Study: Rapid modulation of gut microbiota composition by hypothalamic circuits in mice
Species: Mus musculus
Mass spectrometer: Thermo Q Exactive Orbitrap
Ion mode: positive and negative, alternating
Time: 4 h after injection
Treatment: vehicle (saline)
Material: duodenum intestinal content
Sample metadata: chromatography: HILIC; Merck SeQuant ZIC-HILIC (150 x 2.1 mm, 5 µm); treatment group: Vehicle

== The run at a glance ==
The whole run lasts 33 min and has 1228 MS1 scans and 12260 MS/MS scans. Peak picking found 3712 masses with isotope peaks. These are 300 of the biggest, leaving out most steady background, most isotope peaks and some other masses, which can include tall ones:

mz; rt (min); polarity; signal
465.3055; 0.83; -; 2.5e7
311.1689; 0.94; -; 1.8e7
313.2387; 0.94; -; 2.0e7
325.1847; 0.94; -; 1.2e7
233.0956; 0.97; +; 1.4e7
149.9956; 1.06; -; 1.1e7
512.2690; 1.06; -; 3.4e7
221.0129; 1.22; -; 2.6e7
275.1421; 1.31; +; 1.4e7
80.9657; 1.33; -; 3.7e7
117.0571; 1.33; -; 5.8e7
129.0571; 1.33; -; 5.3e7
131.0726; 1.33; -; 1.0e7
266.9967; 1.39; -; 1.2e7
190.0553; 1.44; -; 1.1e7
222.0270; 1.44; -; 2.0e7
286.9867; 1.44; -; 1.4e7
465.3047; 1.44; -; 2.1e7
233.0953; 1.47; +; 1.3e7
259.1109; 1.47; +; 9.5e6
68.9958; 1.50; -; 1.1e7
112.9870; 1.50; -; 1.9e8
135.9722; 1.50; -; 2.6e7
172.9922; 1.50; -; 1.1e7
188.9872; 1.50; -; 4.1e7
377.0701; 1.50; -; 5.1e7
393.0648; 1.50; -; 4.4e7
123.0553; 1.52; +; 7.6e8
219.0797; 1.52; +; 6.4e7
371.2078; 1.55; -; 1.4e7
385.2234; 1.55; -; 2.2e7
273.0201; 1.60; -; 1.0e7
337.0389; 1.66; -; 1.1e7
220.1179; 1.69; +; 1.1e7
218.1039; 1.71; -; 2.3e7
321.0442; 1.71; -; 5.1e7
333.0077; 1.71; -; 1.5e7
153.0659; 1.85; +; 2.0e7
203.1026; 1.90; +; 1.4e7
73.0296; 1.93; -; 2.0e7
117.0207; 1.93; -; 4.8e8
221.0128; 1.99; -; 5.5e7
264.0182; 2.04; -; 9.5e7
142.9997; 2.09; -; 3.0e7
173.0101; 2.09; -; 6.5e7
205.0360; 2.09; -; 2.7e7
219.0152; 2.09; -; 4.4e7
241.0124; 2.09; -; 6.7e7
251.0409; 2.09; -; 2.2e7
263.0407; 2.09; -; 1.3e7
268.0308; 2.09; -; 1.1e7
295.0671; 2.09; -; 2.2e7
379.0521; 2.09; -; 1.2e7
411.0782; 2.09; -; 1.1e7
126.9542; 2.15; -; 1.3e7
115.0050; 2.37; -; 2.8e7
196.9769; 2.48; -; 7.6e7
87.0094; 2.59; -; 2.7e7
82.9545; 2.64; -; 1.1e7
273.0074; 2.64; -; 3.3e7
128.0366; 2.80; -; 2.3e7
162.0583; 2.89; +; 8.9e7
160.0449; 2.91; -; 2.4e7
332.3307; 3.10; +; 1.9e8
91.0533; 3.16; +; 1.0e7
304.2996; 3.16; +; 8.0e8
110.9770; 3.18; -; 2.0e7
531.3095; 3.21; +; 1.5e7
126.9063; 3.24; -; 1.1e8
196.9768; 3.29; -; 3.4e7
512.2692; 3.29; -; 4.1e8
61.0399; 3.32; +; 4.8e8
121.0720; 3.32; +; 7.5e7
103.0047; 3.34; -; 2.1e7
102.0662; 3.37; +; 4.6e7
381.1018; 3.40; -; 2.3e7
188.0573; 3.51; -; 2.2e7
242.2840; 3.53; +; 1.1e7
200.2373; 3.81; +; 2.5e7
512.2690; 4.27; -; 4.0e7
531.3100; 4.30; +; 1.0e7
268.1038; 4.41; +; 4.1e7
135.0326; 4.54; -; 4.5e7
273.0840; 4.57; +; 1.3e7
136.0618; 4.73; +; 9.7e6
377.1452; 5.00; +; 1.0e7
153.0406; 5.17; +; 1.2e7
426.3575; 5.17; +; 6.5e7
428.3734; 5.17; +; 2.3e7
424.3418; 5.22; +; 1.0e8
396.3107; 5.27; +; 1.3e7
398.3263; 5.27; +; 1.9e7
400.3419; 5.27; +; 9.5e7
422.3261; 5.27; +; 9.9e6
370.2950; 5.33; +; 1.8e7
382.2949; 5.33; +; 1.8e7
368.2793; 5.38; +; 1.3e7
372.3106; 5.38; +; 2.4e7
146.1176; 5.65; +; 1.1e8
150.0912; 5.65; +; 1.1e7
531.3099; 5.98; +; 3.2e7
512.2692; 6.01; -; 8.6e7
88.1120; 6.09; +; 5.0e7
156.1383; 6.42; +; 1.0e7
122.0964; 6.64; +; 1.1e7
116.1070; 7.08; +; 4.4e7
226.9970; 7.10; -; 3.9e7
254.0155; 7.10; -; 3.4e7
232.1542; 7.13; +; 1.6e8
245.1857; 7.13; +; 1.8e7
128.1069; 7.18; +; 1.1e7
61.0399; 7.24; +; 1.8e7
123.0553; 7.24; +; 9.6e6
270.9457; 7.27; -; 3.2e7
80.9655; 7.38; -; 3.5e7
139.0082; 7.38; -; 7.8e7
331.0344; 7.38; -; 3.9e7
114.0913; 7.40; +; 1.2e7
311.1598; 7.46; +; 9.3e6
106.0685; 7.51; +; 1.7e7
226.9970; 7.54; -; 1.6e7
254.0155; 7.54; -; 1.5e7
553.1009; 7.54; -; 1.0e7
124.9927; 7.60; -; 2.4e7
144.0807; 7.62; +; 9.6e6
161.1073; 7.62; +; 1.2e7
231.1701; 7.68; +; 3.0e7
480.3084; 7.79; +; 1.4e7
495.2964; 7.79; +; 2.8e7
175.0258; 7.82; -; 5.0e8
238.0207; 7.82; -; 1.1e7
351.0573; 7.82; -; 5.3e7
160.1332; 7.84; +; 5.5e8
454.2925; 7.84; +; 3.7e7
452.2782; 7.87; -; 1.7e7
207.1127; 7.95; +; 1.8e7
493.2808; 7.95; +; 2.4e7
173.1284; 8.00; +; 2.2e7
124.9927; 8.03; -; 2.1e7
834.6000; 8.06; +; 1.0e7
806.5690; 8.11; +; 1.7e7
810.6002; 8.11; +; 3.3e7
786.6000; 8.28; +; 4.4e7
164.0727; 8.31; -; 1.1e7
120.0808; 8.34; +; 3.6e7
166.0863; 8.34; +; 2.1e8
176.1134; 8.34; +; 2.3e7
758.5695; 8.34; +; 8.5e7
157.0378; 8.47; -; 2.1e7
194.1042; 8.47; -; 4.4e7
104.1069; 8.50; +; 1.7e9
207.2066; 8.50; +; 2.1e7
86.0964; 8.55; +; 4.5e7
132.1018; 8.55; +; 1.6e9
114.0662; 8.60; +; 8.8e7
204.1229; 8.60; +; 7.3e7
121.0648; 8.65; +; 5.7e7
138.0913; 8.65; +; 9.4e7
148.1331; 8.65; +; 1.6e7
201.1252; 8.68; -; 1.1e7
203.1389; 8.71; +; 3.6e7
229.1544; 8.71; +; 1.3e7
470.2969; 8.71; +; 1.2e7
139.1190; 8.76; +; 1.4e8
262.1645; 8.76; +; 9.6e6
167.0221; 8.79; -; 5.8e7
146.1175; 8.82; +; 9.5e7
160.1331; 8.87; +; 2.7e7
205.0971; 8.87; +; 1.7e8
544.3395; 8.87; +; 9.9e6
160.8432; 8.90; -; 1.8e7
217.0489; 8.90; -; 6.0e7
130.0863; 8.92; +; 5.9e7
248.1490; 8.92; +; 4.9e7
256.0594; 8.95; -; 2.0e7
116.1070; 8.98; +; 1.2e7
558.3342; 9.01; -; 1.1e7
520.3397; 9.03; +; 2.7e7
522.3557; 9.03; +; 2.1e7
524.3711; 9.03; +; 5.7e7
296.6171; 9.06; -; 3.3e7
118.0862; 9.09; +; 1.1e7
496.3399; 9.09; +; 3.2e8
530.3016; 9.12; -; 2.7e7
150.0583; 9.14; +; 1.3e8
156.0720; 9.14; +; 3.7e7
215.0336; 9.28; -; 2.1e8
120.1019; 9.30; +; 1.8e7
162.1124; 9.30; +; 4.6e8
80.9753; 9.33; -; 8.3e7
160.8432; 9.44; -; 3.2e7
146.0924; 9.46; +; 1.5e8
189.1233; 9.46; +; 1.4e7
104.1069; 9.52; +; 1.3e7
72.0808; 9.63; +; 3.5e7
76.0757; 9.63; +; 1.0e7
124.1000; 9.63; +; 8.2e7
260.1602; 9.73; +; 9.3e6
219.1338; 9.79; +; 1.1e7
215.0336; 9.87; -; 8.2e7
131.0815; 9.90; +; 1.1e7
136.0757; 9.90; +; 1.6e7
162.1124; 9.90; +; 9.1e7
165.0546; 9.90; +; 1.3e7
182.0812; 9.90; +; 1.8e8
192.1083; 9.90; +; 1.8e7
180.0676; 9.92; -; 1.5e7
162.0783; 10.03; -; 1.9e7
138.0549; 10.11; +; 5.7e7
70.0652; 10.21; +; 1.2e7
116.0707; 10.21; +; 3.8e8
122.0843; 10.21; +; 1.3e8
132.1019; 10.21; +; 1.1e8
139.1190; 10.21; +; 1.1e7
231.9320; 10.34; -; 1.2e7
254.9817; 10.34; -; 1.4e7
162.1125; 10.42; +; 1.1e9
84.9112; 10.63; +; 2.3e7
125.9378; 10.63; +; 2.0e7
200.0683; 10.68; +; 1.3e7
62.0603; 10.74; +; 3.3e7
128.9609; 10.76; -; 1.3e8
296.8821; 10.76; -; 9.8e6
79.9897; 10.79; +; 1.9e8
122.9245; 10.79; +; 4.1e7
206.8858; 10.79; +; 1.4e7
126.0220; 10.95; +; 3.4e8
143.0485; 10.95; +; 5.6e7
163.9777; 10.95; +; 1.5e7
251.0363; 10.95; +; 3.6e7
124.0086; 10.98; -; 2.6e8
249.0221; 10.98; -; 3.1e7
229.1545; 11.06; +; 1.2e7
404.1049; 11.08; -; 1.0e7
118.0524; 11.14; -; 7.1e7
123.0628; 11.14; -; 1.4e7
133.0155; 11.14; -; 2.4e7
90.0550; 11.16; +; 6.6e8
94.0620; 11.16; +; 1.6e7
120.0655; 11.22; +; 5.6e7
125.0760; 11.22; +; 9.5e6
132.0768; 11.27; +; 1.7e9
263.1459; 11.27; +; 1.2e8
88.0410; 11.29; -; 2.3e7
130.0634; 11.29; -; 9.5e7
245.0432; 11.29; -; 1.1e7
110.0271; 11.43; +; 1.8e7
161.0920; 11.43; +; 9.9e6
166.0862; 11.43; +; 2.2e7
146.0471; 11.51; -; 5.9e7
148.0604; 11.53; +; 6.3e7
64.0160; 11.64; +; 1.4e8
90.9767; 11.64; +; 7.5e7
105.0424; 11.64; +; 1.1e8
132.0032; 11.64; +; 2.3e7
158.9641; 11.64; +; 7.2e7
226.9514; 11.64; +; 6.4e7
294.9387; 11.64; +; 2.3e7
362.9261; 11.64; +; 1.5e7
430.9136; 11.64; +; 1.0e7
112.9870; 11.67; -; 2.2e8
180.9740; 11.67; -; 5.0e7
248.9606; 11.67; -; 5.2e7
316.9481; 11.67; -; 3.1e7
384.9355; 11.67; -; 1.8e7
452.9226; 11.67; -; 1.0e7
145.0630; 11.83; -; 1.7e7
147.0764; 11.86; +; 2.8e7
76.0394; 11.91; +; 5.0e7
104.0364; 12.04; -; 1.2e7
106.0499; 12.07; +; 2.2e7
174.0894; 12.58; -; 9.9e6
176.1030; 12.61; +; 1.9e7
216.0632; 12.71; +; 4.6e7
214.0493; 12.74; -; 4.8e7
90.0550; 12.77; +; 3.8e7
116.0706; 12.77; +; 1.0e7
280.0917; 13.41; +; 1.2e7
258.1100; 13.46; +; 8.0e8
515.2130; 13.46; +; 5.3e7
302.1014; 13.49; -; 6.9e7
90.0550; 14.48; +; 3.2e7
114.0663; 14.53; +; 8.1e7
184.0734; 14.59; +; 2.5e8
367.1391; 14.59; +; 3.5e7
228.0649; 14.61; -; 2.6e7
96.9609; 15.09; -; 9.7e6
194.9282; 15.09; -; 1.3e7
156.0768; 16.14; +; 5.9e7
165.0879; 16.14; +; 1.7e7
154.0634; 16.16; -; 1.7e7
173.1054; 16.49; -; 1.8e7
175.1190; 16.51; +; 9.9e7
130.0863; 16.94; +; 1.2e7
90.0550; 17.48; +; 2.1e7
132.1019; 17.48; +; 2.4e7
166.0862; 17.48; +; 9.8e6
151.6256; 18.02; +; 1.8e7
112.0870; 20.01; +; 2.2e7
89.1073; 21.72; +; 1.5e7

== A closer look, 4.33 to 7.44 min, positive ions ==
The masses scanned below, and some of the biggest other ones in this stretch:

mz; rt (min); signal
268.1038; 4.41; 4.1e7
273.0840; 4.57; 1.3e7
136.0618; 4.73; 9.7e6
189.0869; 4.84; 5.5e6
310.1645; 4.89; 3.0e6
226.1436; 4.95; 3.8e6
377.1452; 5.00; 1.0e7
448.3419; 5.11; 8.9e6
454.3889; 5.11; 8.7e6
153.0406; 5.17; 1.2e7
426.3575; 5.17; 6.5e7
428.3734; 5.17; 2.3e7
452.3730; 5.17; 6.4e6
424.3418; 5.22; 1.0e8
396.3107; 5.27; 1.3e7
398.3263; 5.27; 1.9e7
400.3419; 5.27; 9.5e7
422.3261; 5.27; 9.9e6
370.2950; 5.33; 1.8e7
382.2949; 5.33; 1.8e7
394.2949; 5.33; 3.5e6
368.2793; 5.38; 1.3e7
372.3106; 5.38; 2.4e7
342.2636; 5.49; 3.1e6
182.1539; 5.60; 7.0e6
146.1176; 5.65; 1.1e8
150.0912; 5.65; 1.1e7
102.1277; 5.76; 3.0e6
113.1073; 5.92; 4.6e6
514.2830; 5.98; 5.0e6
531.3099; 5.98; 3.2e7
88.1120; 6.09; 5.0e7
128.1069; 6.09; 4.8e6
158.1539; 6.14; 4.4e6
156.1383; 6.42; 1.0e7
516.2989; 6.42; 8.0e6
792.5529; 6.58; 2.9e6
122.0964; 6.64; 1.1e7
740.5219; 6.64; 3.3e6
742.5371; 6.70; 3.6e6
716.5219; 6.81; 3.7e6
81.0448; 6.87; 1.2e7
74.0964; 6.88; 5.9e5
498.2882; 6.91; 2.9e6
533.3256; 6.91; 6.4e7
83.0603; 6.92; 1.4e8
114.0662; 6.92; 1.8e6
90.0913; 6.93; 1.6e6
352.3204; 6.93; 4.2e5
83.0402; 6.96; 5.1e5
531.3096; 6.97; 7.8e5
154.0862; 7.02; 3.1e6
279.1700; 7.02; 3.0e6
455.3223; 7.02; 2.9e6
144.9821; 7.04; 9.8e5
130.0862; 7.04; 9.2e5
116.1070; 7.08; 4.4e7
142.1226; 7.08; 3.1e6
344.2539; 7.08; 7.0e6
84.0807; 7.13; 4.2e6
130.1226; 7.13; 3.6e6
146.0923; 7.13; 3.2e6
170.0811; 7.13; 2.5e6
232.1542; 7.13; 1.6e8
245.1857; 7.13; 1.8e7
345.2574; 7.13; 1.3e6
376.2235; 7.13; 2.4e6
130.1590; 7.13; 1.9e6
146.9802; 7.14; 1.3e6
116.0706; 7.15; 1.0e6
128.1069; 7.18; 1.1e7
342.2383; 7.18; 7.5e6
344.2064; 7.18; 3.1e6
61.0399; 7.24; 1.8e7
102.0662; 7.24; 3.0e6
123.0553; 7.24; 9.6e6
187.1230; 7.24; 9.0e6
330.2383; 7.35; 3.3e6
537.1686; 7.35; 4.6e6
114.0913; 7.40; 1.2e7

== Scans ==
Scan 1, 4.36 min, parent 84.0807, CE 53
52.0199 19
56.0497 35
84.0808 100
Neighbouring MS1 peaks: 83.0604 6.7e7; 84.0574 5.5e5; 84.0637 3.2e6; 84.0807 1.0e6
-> The ion is C5H10N+. A better scan would help confirm this. (p = 0.97) The spectrum may be mixed.
Assigned peaks: m/z 56.0497 C3H6N+ loss of C2H4 | m/z 84.0808 C5H10N+ (precursor)

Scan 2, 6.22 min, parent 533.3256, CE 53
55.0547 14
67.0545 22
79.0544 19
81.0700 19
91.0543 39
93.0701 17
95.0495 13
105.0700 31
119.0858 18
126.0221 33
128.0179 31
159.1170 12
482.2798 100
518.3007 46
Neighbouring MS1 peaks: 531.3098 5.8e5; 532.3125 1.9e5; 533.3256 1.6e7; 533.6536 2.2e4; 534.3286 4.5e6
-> Tentative composition C26H49N2O7S+. (p = 0.53).
Assigned peaks: m/z 55.0547 C4H7+ | m/z 67.0545 C5H7+ | m/z 79.0544 C6H7+ | m/z 81.0700 C6H9+ | m/z 91.0543 C7H7+ | m/z 93.0701 C7H9+ | m/z 95.0495 C6H7O+ | m/z 105.0700 C8H9+ | m/z 119.0858 C9H11+ | m/z 126.0221 C2H8NO3S+ | m/z 159.1170 C12H15+

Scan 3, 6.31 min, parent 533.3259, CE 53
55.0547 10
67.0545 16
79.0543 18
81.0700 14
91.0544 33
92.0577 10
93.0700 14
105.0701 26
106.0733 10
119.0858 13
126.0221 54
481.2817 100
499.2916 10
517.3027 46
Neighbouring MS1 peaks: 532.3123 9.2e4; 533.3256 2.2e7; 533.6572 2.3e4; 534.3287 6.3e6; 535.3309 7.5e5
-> Tentative composition C26H49N2O7S+. (p = 0.71).
Assigned peaks: m/z 55.0547 C4H7+ | m/z 67.0545 C5H7+ | m/z 79.0543 C6H7+ | m/z 81.0700 C6H9+ | m/z 91.0544 C7H7+ | m/z 93.0700 C7H9+ | m/z 105.0701 C8H9+ | m/z 119.0858 C9H11+ | m/z 126.0221 C2H8NO3S+

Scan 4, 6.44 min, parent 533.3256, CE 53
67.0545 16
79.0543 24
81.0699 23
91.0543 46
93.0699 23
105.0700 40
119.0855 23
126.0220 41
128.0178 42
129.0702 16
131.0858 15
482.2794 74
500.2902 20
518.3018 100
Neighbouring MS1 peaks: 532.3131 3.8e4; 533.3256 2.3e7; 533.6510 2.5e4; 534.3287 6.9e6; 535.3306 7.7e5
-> [M+NH4]+ of C26H45NO7S; a weak lead is Taurocholic acid, CC(CCC(=O)NCCS(=O)(=O)O)C1CCC2C3C(O)CC4CC(O)CCC4(C)C3CC(O)C12C or something close to it. (p = 0.53).
Assigned peaks: m/z 67.0545 C5H7+ | m/z 79.0543 C6H7+ | m/z 81.0699 C6H9+ | m/z 91.0543 C7H7+ | m/z 93.0699 C7H9+ | m/z 105.0700 C8H9+ | m/z 119.0855 C9H11+ | m/z 126.0220 C2H8NO3S+ | m/z 129.0702 C10H9+ | m/z 131.0858 C10H11+ | m/z 518.3018 C25H46N2O7S+•

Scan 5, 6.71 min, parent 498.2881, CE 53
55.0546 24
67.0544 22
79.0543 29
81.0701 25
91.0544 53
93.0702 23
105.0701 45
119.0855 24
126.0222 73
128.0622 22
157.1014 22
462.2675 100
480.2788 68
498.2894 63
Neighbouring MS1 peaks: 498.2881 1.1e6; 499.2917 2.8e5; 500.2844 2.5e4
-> This mass peaks at the same time as that of scan 4, and the two masses fit one molecule, C26H45NO7S, as [M+NH4]+ there and [M+H-H2O]+ here. So this ion is probably C26H44NO6S+.
Assigned peaks: m/z 55.0546 C4H7+ | m/z 67.0544 C5H7+ | m/z 79.0543 C6H7+ | m/z 81.0701 C6H9+ | m/z 91.0544 C7H7+ | m/z 93.0702 C7H9+ | m/z 105.0701 C8H9+ | m/z 119.0855 C9H11+ | m/z 126.0222 C2H8NO3S+ | m/z 128.0622 C10H8+• | m/z 157.1014 C12H13+ | m/z 462.2675 C26H40NO4S+ loss of 2 H2O | m/z 480.2788 C26H42NO5S+ loss of H2O | m/z 498.2894 C26H44NO6S+ (precursor)

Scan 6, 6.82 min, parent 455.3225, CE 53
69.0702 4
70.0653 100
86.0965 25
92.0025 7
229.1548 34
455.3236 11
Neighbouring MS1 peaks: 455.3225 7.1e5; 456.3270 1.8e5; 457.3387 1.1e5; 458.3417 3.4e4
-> The ion is C23H43N4O5+. (p = 1.00). Class: Polypeptides.
Assigned peaks: m/z 70.0653 C4H8N+ | m/z 86.0965 C5H12N+ | m/z 229.1548 C11H21N2O3+ | m/z 455.3236 C23H43N4O5+ (precursor)

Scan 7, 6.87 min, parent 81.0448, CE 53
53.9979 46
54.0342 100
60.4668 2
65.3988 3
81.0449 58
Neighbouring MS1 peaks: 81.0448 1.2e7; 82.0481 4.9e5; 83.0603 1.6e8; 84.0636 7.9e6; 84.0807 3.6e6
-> C4H5N2+; most likely C4H4N2 as [M+H]+. No structure assigned. (p = 0.88).
Ranked candidates for C4H4N2 [M+H]+: 29% Pyrimidine, c1cncnc1 | 7% Pyridazine, c1ccnnc1 | 7% Pyrazine, c1cnccn1 | 57% other
Assigned peaks: m/z 54.0342 C3H4N+ loss of HCN | m/z 81.0449 C4H5N2+ (precursor)

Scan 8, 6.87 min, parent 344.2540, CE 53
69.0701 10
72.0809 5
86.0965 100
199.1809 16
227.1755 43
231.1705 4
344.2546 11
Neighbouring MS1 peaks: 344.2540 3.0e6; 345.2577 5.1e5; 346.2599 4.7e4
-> C17H34N3O4+; most likely C17H33N3O4 as [M+H]+. No structure assigned. (p = 1.00).
Ranked candidates for C17H33N3O4 [M+H]+: 18% Ile-Ile-Val, CCC(C)C(N)C(=O)NC(C(=O)NC(C(=O)O)C(C)C)C(C)CC | 7% Leu-Ile-Val, CCC(C)C(NC(=O)C(N)CC(C)C)C(=O)NC(C(=O)O)C(C)C | 7% Ile-Leu-Val, CCC(C)C(N)C(=O)NC(CC(C)C)C(=O)NC(C(=O)O)C(C)C | 5% Leu-Leu-Val, CC(C)CC(N)C(=O)NC(CC(C)C)C(=O)NC(C(=O)O)C(C)C | 63% other
Assigned peaks: m/z 69.0701 C5H9+ | m/z 72.0809 C4H10N+ | m/z 86.0965 C5H12N+ | m/z 199.1809 C11H23N2O+ | m/z 227.1755 C12H23N2O2+ | m/z 344.2546 C17H34N3O4+ (precursor)

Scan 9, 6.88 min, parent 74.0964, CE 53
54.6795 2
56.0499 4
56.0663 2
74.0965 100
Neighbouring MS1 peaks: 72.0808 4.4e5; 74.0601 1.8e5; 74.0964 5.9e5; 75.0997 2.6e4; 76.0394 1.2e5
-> The ion is C4H12N+. A better scan would help confirm this.

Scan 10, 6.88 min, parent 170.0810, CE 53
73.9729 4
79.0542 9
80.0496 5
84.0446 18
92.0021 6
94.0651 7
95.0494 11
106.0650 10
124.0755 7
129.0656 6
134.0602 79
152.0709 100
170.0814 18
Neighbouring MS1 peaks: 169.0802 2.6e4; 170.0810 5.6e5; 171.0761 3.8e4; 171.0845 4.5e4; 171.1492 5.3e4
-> [M+H]+ of C8H11NO3, probably pyridoxine, Cc1ncc(CO)c(CO)c1O. (p = 0.87). Class: Pyridines and derivatives.
Ranked candidates for C8H11NO3 [M+H]+: 87% pyridoxine, Cc1ncc(CO)c(CO)c1O | 13% other
Assigned peaks: m/z 79.0542 C6H7+ loss of C2H5NO3 | m/z 80.0496 C5H6N+ loss of C3H6O3 | m/z 84.0446 C4H6NO+ loss of C4H6O2 | m/z 94.0651 C6H8N+ loss of C2H4O3 | m/z 95.0494 C6H7O+ loss of C2H5NO2 | m/z 106.0650 C7H8N+ loss of CH2O2 + H2O | m/z 124.0755 C7H10NO+ loss of CH2O2 | m/z 134.0602 C8H8NO+ loss of 2 H2O | m/z 152.0709 C8H10NO2+ loss of H2O | m/z 170.0814 C8H12NO3+ (precursor)

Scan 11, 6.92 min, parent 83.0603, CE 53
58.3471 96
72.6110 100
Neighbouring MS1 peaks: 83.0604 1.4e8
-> The ion is C4H7N2+. A better scan would help confirm this. Much of the strong signal is not assigned to this ion.

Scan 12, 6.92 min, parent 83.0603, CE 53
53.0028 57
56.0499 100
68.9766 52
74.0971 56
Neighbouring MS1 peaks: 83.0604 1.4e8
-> C4H7N2+; most likely C4H6N2 as [M+H]+. No structure assigned. Much of the strong signal is not assigned to this ion.

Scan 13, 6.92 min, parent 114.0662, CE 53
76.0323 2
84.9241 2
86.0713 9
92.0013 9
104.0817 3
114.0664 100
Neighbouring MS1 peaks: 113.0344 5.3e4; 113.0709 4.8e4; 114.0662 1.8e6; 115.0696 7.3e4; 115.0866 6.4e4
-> The ion is C4H8N3O+. A better scan would help confirm this.

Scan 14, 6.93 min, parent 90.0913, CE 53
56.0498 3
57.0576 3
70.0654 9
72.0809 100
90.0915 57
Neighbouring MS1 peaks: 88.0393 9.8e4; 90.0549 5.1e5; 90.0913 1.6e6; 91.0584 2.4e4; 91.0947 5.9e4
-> [M+H]+ of C4H11NO, probably Dimethylethanolamine, CN(C)CCO. (p = 0.77). Class: Organonitrogen compounds.
Ranked candidates for C4H11NO [M+H]+: 77% Dimethylethanolamine, CN(C)CCO | 23% other
Assigned peaks: m/z 72.0809 C4H10N+ loss of H2O | m/z 90.0915 C4H12NO+ (precursor)

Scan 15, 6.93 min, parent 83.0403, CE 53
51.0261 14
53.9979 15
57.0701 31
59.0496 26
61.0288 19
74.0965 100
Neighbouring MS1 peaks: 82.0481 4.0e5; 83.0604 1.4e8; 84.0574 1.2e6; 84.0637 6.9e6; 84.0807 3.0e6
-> Not annotated. The spectrum may be mixed.

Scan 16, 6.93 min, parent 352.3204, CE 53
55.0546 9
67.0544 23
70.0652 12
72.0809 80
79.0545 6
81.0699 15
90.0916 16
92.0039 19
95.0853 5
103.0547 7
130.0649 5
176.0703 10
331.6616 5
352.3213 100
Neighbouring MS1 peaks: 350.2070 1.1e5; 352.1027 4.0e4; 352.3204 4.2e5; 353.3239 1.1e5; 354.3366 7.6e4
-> [M+H]+ of C22H41NO2; a weak lead is 2-(dimethylamino)ethyl (9Z,12Z)-octadeca-9,12-dienoate, CCCCCC=CCC=CCCCCCCCC(=O)OCCN(C)C or something close to it. (p = 0.53). Class: Fatty Acyls.
Assigned peaks: m/z 55.0546 C4H7+ | m/z 67.0544 C5H7+ | m/z 70.0652 C4H8N+ | m/z 72.0809 C4H10N+ | m/z 79.0545 C6H7+ | m/z 81.0699 C6H9+ | m/z 90.0916 C4H12NO+ | m/z 95.0853 C7H11+ | m/z 103.0547 C8H7+ | m/z 352.3213 C22H42NO2+ (precursor)

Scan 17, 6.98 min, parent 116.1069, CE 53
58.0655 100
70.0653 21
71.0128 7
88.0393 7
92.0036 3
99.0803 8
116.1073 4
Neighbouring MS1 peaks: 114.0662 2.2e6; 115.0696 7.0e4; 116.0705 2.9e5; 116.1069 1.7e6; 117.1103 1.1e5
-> The ion is C6H14NO+. (p = 1.00).
Assigned peaks: m/z 58.0655 C3H8N+ loss of C3H6O | m/z 70.0653 C4H8N+ loss of C2H6O | m/z 99.0803 C6H11O+ loss of NH3 | m/z 116.1073 C6H14NO+ (precursor)

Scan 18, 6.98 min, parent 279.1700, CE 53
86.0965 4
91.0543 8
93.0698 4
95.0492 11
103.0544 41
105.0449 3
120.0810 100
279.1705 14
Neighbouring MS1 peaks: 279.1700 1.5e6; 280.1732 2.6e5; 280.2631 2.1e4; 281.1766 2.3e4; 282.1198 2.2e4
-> [M+H]+ of C15H22N2O3; a weak lead is 2-[[(2S)-2-amino-3-phenylpropanoyl]amino]hexanoic acid, CCCCC(NC(=O)C(N)Cc1ccccc1)C(=O)O or something close to it. (p = 0.52). Class: Carboxylic acids and derivatives.
Assigned peaks: m/z 91.0543 C7H7+ | m/z 93.0698 C7H9+ | m/z 95.0492 C6H7O+ | m/z 103.0544 C8H7+ | m/z 120.0810 C8H10N+ | m/z 279.1705 C15H23N2O3+ (precursor)

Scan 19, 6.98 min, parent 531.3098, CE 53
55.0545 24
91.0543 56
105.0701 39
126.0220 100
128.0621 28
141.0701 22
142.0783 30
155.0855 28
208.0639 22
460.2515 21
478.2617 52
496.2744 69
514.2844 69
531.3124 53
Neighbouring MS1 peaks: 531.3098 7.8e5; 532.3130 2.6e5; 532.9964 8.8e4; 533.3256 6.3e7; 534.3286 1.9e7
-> C26H47N2O7S+; most likely C26H43NO7S as [M+NH4]+. No structure assigned. (p = 0.90). Class: Steroids and steroid derivatives. A better scan would help confirm this.
Ranked candidates for C26H43NO7S [M+NH4]+: 15% 7-oxo-taurodeoxycholate, CC(CCC(=O)NCCS(=O)(=O)O)C1CCC2C3C(=O)CC4CC(O)CCC4(C)C3CC(O)C12C | 8% CC(CCC(=O)NCCS(=O)(=O)O)C1CCC2C3C(=O)C(O)C4CC(O)CCC4(C)C3CCC12C (in silico) | 77% other
Assigned peaks: m/z 55.0545 C4H7+ | m/z 91.0543 C7H7+ | m/z 105.0701 C8H9+ | m/z 126.0220 C2H8NO3S+ | m/z 128.0621 C10H8+• | m/z 141.0701 C11H9+ | m/z 142.0783 C11H10+• | m/z 155.0855 C12H11+ | m/z 208.0639 C7H14NO4S+ | m/z 460.2515 C26H38NO4S+ | m/z 478.2617 C26H40NO5S+ loss of 2 H2O + NH3 | m/z 496.2744 C26H42NO6S+ loss of H2O + NH3 | m/z 514.2844 C26H44NO7S+ loss of NH3 | m/z 531.3124 C26H47N2O7S+ (precursor)

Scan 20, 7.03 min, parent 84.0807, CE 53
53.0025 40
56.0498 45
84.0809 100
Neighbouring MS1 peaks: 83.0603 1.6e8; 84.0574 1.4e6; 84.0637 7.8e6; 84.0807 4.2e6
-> The ion is C5H10N+. A better scan would help confirm this. (p = 0.97) The spectrum may be mixed.
Ranked candidates for C5H11NO [M+H-H2O]+: 14% Isovaleramide, CC(C)CC(N)=O | 5% N-propylacetamide, CCCNC(C)=O | 4% N-Butylformamide, CCCCNC=O | 4% N-propan-2-ylacetamide, CC(=O)NC(C)C | 3% Pentanamide, CCCCC(N)=O | 70% other
Assigned peaks: m/z 56.0498 C3H6N+ loss of C2H4 | m/z 84.0809 C5H10N+ (precursor)

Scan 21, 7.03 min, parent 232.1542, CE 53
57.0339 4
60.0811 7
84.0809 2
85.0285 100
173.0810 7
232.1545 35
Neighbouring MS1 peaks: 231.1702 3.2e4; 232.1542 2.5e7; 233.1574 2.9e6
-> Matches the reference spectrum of CAR 4:0: C11H22NO4, ion [M]+. The spectrum gives chain length, not branching or attachment site. Compound class: acylcarnitine.
Assigned peaks: m/z 57.0339 C3H5O+ | m/z 60.0811 C3H10N+ | m/z 84.0809 C5H10N+ | m/z 85.0285 C4H5O2+ | m/z 173.0810 C8H13O4+ loss of C3H9N | m/z 232.1545 C11H22NO4+ (precursor)

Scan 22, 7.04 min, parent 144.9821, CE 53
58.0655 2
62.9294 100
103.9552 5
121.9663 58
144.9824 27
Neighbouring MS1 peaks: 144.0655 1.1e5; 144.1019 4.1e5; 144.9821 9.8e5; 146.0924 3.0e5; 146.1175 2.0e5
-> Likely inorganic or metal-containing ion. (p = 0.80)

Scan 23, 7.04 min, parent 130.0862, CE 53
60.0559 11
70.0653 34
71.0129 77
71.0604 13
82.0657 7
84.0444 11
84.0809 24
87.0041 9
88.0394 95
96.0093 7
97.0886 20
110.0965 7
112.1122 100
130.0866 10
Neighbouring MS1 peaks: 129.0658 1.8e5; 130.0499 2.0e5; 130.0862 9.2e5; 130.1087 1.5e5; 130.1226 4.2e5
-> C6H12NO2+; most likely C6H11NO2 as [M+H]+. No structure assigned. (p = 0.82) The spectrum may be mixed.
Ranked candidates for C6H11NO2 [M+H]+: 4% 2-imino-4-methylpentanoic acid, CC(C)CC(=N)C(=O)O | 4% 3-oxo-N-propan-2-ylpropanamide, CC(C)NC(=O)CC=O | 4% 3-(propylamino)prop-2-enoic acid, CCCNC=CC(=O)O | 88% other
Assigned peaks: m/z 70.0653 C4H8N+ loss of C2H4O2 | m/z 71.0129 C3H3O2+ loss of C3H9N | m/z 82.0657 C5H8N+ loss of CH4O2 | m/z 84.0444 C4H6NO+ loss of C2H6O | m/z 84.0809 C5H10N+ loss of CH2O2 | m/z 88.0394 C3H6NO2+ loss of C3H6 | m/z 130.0866 C6H12NO2+ (precursor)

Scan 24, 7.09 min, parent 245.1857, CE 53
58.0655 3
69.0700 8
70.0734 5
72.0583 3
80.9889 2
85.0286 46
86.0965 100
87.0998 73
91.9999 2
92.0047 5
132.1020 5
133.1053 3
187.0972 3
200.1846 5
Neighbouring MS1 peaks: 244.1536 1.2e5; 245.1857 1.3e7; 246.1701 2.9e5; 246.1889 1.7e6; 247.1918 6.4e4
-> [M+H]+ of C12H24N2O3; a weak lead is Leucylleucine, CC(C)CC(N)C(=O)NC(CC(C)C)C(=O)O or something close to it. (p = 0.53). Class: Carboxylic acids and derivatives.
Assigned peaks: m/z 69.0700 C5H9+ | m/z 85.0286 C4H5O2+ | m/z 86.0965 C5H12N+ | m/z 132.1020 C6H14NO2+

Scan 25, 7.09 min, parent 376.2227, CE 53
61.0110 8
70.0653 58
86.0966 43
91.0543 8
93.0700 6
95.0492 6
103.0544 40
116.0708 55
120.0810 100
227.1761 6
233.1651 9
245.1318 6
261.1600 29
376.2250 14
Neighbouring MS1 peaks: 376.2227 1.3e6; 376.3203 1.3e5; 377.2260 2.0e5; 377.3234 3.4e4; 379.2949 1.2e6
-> Tentative composition C20H30N3O4+. The call may need more than this one scan. (p = 0.69).
Assigned peaks: m/z 70.0653 C4H8N+ | m/z 86.0966 C5H12N+ | m/z 91.0543 C7H7+ | m/z 93.0700 C7H9+ | m/z 95.0492 C6H7O+ | m/z 103.0544 C8H7+ | m/z 116.0708 C5H10NO2+ | m/z 120.0810 C8H10N+ | m/z 227.1761 C12H23N2O2+ | m/z 233.1651 C14H21N2O+ | m/z 245.1318 C19H17+ | m/z 261.1600 C15H21N2O2+ | m/z 376.2250 C20H30N3O4+ (precursor)

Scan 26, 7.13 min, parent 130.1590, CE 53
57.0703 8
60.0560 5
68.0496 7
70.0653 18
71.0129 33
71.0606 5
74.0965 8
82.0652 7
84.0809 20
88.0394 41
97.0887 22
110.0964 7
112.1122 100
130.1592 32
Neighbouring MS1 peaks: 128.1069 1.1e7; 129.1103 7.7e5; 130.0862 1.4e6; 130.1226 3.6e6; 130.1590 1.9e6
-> The ion is C8H20N+. Much of the strong signal is not assigned to this ion. The spectrum may be mixed.

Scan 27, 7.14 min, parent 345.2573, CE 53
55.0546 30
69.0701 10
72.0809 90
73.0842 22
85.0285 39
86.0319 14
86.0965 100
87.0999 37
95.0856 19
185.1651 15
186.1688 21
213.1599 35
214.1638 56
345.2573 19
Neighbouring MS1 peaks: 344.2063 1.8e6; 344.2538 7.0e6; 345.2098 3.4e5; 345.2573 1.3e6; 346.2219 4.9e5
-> Tentative composition C17H34N3O4+. What was isolated is the M+1 isotope of that ion. (p = 0.72)

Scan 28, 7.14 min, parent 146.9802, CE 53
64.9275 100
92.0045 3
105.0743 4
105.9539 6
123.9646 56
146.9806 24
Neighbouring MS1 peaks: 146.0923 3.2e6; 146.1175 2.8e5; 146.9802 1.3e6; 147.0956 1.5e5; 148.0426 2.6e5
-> Likely inorganic or metal-containing ion. (p = 0.80)

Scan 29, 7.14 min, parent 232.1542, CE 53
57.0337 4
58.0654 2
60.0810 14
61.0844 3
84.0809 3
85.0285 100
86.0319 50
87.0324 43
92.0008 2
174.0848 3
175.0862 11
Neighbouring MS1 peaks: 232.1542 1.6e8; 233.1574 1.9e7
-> The ion is C11H22NO4+. (p = 1.00). Class: Fatty Acyls.
Assigned peaks: m/z 57.0337 C3H5O+ | m/z 60.0810 C3H10N+ | m/z 85.0285 C4H5O2+

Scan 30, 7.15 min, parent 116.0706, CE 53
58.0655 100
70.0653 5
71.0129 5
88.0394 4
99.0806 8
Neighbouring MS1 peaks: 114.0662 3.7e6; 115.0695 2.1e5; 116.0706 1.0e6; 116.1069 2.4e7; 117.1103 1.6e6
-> The ion is C5H10NO2+. Possibly formed in the source. (p = 1.00).
Assigned peaks: m/z 58.0655 C3H8N+ loss of C2H2O2 | m/z 70.0653 C4H8N+ loss of CH2O2 | m/z 71.0129 C3H3O2+ loss of C2H7N | m/z 88.0394 C3H6NO2+ loss of C2H4

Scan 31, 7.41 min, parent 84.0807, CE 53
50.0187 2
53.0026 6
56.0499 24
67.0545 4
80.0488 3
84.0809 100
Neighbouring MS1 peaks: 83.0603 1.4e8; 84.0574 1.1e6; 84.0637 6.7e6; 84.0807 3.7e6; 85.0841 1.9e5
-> The ion is C5H10N+. (p = 0.99).
Assigned peaks: m/z 56.0499 C3H6N+ loss of C2H4 | m/z 67.0545 C5H7+ loss of NH3 | m/z 84.0809 C5H10N+ (precursor)

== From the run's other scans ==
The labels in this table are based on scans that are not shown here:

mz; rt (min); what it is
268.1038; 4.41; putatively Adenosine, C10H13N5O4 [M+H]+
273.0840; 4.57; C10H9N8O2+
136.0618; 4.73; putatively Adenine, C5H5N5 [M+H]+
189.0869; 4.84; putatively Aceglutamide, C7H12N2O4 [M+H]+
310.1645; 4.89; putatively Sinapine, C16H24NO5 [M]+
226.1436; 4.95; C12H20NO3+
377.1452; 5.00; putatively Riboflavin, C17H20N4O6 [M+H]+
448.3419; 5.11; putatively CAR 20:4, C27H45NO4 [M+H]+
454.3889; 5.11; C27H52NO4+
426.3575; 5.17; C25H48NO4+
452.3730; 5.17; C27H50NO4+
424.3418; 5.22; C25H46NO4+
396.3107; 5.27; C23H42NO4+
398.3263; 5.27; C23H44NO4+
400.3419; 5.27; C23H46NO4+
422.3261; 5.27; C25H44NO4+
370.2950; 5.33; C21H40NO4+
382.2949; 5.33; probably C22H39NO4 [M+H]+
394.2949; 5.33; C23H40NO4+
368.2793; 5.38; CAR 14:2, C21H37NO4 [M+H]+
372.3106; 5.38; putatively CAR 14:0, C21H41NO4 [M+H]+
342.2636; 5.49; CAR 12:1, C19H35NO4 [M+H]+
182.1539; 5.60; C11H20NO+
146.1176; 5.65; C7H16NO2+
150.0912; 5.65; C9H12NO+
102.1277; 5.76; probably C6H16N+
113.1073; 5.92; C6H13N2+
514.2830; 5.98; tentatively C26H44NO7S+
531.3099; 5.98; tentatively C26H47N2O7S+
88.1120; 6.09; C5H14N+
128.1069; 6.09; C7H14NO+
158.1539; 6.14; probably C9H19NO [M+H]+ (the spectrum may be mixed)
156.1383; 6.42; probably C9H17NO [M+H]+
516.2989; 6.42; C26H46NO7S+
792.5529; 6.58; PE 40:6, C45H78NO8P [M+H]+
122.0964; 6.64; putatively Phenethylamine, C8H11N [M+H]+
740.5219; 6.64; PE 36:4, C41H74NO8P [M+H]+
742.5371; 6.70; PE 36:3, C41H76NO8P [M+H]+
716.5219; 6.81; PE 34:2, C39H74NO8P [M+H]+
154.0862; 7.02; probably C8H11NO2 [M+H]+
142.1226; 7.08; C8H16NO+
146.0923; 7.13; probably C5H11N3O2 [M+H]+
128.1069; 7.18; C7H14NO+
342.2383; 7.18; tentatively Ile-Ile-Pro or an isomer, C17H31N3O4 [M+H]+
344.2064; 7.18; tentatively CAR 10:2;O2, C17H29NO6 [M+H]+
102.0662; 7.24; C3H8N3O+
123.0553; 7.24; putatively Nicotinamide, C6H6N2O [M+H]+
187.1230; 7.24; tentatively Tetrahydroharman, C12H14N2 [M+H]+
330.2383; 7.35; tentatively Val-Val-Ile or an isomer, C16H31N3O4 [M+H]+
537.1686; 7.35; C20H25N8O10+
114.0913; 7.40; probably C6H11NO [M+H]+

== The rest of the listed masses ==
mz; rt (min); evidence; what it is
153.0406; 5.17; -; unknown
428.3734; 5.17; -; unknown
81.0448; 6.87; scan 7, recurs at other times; probably C4H4N2 [M+H]+ (perhaps background, or a peak's tail)
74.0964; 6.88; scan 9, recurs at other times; probably C4H12N+ (perhaps background, or a peak's tail)
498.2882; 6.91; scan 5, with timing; probably [M+H-H2O]+ of the molecule that gives 533.3256 (tentatively Taurocholic acid or an isomer)
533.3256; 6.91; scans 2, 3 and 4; tentatively Taurocholic acid or an isomer, C26H45NO7S [M+NH4]+
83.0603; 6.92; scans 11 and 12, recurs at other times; probably C4H6N2 [M+H]+ (the spectrum may be mixed) (perhaps background, or a peak's tail)
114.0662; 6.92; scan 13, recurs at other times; probably C4H8N3O+ (perhaps background, or a peak's tail)
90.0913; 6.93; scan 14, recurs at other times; likely Dimethylethanolamine, C4H11NO [M+H]+ (perhaps background, or a peak's tail)
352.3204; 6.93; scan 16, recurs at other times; tentatively 2-(dimethylamino)ethyl (9Z,12Z)-octadeca-9,12-dienoate or an isomer, C22H41NO2 [M+H]+ (perhaps background, or a peak's tail)
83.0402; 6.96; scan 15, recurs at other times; unknown (perhaps background, or a peak's tail)
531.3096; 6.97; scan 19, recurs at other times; probably C26H43NO7S [M+NH4]+ (perhaps background, or a peak's tail)
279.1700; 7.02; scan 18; tentatively 2-[[(2S)-2-amino-3-phenylpropanoyl]amino]hexanoic acid or an isomer, C15H22N2O3 [M+H]+
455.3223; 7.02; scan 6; C23H43N4O5+
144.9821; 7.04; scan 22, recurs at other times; probably an inorganic or metal-containing ion (perhaps background, or a peak's tail)
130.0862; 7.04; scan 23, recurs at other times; probably C6H11NO2 [M+H]+ (the spectrum may be mixed) (perhaps background, or a peak's tail)
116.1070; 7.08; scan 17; C6H14NO+
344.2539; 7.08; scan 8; probably C17H33N3O4 [M+H]+
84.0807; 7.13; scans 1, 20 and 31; probably C5H10N+ (the spectrum may be mixed)
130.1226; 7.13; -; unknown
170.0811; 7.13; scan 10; likely pyridoxine, C8H11NO3 [M+H]+
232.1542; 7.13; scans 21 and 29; putatively CAR 4:0, C11H22NO4 [M]+
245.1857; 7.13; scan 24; tentatively Leucylleucine or an isomer, C12H24N2O3 [M+H]+
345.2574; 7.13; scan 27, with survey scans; probably an isotope peak of 344.2539
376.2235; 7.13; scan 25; tentatively C20H30N3O4+
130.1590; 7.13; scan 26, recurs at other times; probably C8H20N+ (the spectrum may be mixed) (perhaps background, or a peak's tail)
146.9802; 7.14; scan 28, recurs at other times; probably an inorganic or metal-containing ion (perhaps background, or a peak's tail)
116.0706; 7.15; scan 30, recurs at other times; C5H10NO2+ (perhaps background, or a peak's tail)
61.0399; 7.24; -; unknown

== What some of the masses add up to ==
- At 6.91 min, 2 masses probably come from one molecule, tentatively Taurocholic acid or an isomer (C26H45NO7S): 533.3256 [M+NH4]+ and 498.2882 [M+H-H2O]+.